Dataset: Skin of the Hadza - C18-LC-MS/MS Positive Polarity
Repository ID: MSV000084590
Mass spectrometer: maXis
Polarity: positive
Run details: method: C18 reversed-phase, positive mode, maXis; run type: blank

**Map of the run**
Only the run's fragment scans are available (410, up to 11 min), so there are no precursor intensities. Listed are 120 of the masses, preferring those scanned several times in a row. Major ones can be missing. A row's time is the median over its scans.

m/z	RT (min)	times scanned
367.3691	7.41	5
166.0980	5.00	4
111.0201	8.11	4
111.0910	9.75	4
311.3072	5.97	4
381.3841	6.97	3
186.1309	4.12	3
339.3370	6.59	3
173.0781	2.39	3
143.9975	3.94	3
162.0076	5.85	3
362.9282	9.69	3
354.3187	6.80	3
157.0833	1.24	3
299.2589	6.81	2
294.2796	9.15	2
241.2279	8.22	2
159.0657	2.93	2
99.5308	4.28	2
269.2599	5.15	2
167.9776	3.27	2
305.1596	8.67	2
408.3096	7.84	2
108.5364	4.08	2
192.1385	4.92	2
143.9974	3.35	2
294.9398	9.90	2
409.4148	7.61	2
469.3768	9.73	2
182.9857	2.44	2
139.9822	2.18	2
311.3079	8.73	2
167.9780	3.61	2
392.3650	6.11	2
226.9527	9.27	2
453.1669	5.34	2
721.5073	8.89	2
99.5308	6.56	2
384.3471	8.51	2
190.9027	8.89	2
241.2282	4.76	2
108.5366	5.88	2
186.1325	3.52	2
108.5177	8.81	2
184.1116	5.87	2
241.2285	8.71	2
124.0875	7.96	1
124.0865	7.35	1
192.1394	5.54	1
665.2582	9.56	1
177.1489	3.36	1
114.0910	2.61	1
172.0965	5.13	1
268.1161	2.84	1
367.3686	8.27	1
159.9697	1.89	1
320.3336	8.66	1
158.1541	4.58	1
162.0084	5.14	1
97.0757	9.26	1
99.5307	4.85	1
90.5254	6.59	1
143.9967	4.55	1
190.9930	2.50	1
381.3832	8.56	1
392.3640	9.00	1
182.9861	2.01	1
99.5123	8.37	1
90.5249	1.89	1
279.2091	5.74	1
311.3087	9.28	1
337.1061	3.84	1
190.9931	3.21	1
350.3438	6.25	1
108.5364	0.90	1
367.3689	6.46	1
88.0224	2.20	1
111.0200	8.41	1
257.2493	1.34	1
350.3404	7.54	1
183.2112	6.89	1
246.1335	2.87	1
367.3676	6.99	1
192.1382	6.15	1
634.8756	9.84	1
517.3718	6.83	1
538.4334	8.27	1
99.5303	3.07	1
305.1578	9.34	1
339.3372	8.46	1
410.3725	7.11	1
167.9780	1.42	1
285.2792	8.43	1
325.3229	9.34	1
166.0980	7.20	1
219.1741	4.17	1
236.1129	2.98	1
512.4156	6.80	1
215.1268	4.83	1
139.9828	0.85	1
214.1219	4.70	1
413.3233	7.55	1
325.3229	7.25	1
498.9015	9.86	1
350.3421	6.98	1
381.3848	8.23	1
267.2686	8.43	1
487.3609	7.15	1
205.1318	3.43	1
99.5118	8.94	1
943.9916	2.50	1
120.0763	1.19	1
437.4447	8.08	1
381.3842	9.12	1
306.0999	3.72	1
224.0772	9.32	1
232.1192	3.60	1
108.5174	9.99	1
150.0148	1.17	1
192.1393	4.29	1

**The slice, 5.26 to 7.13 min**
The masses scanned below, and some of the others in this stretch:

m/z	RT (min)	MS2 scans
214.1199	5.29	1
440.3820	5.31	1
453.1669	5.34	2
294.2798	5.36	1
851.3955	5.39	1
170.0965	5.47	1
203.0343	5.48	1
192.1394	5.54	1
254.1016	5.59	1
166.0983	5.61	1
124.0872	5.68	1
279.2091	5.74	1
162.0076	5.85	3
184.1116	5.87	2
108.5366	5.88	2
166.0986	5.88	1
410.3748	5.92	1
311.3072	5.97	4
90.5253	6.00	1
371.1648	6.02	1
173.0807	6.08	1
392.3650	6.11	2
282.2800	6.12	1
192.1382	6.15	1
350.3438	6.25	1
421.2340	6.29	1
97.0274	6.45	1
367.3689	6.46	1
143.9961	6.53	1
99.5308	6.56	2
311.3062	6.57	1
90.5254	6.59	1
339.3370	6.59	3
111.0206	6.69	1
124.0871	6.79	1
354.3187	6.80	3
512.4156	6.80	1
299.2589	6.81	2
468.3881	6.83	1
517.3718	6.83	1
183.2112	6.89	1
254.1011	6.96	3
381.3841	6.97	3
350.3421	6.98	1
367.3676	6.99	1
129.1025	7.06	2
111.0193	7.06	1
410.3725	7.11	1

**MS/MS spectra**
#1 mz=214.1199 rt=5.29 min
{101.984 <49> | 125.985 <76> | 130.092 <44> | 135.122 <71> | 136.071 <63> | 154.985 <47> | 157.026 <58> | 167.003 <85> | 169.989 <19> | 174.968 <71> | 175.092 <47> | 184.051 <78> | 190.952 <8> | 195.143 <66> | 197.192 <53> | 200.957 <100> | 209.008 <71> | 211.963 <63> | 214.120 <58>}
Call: Best ion formula, uncertain: C12H17NNaO+. This ion alone may not settle the call. Some main peaks are unassigned, so the spectrum may be mixed.

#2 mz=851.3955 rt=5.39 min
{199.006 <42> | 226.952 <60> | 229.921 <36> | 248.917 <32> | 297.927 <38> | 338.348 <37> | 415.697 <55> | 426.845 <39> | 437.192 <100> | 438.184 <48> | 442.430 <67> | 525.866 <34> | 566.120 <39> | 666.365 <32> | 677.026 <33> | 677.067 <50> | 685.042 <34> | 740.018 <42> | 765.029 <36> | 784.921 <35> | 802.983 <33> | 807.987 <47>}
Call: Best ion formula, uncertain: C48H60NaO12+. This scan alone may not settle the call. Some main peaks are unassigned, so the spectrum may be mixed.

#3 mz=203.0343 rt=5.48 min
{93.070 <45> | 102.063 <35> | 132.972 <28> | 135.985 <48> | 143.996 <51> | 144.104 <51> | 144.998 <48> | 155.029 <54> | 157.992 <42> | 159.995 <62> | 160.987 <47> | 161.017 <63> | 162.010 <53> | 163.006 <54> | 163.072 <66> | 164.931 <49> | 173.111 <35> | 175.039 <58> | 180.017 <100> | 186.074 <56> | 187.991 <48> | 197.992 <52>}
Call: Losses from the precursor: CO to 175.039, C3H6 to 160.987.

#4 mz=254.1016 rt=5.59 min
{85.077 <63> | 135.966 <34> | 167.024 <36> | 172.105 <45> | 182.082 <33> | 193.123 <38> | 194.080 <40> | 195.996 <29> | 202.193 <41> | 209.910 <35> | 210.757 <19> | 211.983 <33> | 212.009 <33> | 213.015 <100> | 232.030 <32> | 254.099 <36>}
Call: Losses from the precursor: C2H4O2 to 194.080. Low-mass fragments fit 85.077 C4H9N2+.

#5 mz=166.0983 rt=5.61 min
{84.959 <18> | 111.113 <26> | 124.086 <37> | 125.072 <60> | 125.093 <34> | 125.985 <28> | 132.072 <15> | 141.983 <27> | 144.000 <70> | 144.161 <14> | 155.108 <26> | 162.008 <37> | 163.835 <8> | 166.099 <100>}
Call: Ion formula C8H12N3O+; adduct and structure open. This scan alone may not settle the call. Some main peaks are unassigned, so the spectrum may be mixed.

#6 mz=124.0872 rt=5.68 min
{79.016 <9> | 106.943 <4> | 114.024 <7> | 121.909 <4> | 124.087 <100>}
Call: Likely formula C6H9N3 ([M+H]+, ion C6H10N3+).

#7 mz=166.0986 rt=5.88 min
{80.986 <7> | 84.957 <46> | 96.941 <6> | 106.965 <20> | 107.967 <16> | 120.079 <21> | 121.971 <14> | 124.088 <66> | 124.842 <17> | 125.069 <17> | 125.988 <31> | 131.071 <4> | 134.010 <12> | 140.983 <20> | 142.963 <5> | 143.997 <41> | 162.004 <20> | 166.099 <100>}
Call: Ion formula C8H12N3O+; adduct and structure open. This scan alone may not settle the call. Some main peaks are unassigned, so the spectrum may be mixed.

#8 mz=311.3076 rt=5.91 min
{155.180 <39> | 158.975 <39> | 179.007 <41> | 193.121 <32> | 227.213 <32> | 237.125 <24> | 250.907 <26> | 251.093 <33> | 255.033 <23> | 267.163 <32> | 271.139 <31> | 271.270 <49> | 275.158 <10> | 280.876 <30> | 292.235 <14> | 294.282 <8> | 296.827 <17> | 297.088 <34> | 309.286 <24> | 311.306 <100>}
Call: Best ion formula, uncertain: C19H39N2O+. This scan alone may not settle the call. Some main peaks are unassigned, so the spectrum may be mixed.

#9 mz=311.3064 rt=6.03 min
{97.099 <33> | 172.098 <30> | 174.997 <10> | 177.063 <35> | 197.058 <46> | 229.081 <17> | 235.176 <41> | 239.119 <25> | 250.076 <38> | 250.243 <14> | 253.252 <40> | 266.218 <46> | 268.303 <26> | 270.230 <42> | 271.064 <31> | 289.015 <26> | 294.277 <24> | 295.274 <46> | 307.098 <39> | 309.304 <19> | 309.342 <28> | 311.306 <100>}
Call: Best ion formula, uncertain: C19H39N2O+. Some main peaks are unassigned, so the spectrum may be mixed.

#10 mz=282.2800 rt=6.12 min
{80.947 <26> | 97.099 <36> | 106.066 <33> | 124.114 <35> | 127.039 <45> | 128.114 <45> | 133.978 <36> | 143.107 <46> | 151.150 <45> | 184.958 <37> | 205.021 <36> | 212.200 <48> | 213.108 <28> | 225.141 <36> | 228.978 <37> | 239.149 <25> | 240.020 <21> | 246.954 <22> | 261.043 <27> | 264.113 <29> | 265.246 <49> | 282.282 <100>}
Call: Best ion formula, uncertain: C18H36NO+. Some main peaks are unassigned, so the spectrum may be mixed.

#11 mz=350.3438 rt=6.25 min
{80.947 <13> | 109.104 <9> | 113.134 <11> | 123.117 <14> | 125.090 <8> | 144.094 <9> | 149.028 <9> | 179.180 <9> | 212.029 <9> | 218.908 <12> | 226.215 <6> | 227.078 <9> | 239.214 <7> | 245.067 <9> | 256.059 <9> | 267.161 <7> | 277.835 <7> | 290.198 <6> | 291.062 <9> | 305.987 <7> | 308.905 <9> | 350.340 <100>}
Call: Best ion formula, uncertain: C23H44NO+. This ion alone may not settle the call.

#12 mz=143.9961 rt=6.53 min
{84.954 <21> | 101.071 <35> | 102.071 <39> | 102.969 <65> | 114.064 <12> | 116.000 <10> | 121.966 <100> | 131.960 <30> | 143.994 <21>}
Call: Likely inorganic or metal-containing ion. This scan alone may not settle the call.

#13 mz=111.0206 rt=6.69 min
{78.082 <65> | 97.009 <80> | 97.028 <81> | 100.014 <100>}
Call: Best ion formula, uncertain: C2H8O3P+. Some main peaks are unassigned, so the spectrum may be mixed.

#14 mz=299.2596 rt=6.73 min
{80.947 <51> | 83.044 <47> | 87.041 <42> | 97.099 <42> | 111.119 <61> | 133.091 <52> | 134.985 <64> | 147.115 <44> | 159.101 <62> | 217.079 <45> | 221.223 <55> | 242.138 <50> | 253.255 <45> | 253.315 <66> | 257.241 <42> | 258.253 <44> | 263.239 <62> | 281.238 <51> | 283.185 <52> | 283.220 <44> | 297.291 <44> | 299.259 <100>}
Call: Best ion formula, uncertain: C18H35O3+. Some main peaks are unassigned, so the spectrum may be mixed.

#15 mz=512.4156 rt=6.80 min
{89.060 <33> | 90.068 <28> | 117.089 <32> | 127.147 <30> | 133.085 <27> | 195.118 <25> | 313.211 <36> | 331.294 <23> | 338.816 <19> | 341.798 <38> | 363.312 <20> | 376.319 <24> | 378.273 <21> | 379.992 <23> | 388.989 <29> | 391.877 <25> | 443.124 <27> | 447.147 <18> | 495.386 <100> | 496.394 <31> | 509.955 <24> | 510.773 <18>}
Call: Losses from the precursor: NH3 to 495.386. Low-mass fragments fit 89.060 C4H9O2+.

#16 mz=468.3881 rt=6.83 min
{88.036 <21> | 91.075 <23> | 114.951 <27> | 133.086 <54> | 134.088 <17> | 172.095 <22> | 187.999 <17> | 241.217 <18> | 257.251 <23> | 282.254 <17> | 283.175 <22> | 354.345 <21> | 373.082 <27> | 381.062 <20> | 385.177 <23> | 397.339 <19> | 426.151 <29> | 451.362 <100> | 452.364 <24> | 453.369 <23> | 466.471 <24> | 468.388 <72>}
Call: Ion formula C24H54NO7+; adduct and structure open. This scan alone may not settle the call.

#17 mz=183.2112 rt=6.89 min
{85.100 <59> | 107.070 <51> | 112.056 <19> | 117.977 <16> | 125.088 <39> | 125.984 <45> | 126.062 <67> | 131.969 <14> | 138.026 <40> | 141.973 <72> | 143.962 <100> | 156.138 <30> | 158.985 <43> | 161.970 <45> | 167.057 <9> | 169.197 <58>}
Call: Low-mass fragments fit 169.197 C12H25+, 85.100 C6H13+.

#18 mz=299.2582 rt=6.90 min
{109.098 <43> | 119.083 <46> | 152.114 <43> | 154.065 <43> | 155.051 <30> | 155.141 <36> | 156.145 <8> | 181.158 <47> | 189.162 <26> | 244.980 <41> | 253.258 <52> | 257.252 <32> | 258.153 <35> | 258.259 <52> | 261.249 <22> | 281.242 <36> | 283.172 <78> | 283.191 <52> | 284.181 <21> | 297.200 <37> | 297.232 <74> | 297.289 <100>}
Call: Best ion formula, uncertain: C18H35O3+. Some main peaks are unassigned, so the spectrum may be mixed.

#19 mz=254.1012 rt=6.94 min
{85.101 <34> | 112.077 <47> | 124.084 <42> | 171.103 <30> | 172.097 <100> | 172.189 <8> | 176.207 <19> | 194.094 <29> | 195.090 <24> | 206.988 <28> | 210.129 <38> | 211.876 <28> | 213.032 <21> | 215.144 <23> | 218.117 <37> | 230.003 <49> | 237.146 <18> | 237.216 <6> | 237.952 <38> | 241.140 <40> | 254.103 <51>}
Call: Low-mass fragments fit 112.077 C6H10NO+, 85.101 C6H13+.

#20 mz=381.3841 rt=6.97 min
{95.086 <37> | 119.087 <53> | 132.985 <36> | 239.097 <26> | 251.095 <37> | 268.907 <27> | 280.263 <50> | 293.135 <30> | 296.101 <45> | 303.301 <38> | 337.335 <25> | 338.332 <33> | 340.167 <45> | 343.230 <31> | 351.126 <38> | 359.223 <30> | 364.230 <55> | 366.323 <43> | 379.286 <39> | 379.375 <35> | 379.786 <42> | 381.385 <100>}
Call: Low-mass fragments fit 119.087 C9H11+, 95.086 C7H11+.

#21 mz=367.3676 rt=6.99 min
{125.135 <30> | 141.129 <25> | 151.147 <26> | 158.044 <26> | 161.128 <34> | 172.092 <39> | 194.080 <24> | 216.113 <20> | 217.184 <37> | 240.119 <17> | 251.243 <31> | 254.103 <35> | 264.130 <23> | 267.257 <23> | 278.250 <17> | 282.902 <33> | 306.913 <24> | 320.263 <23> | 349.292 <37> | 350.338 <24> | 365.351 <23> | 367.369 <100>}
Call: Best ion formula, uncertain: C23H47N2O+. This scan alone may not settle the call. Some main peaks are unassigned, so the spectrum may be mixed.

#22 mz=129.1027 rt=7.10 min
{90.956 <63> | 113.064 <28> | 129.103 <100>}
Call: Best ion formula, uncertain: C6H13N2O+. This scan alone may not settle the call.

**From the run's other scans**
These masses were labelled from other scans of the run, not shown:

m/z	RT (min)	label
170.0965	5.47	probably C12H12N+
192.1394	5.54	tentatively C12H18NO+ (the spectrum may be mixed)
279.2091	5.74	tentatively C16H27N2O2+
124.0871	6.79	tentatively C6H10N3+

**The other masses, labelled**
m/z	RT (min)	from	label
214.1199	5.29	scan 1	tentatively C12H17NNaO+ (the spectrum may be mixed)
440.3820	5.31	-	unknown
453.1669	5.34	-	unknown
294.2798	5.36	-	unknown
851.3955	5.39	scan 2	tentatively C48H60NaO12+ (the spectrum may be mixed)
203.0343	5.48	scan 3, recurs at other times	unknown (perhaps background, or a peak's tail)
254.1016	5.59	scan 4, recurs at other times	unknown (perhaps background, or a peak's tail)
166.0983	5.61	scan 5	probably C8H12N3O+ (the spectrum may be mixed)
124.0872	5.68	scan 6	probably C6H9N3 [M+H]+
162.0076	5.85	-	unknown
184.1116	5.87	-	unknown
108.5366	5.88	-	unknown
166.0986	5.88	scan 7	probably C8H12N3O+ (the spectrum may be mixed)
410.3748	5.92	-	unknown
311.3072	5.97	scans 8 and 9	tentatively C19H39N2O+ (the spectrum may be mixed)
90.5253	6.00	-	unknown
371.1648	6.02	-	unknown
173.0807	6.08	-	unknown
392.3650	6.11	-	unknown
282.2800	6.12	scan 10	tentatively C18H36NO+ (the spectrum may be mixed)
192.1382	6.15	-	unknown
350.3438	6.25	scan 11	tentatively C23H44NO+
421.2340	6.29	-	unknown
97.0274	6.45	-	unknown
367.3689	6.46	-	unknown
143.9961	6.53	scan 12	probably an inorganic or metal-containing ion
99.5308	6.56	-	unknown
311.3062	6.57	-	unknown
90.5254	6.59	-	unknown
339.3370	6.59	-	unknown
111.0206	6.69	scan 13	tentatively C2H8O3P+ (the spectrum may be mixed)
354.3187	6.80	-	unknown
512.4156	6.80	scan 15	unknown
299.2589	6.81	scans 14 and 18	tentatively C18H35O3+ (the spectrum may be mixed)
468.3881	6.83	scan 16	probably C24H54NO7+
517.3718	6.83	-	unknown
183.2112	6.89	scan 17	unknown
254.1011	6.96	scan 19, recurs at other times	unknown (perhaps background, or a peak's tail)
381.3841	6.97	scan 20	unknown
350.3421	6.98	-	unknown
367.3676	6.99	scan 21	tentatively C23H47N2O+ (the spectrum may be mixed)
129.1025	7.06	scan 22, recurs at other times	tentatively C6H13N2O+ (perhaps background, or a peak's tail)
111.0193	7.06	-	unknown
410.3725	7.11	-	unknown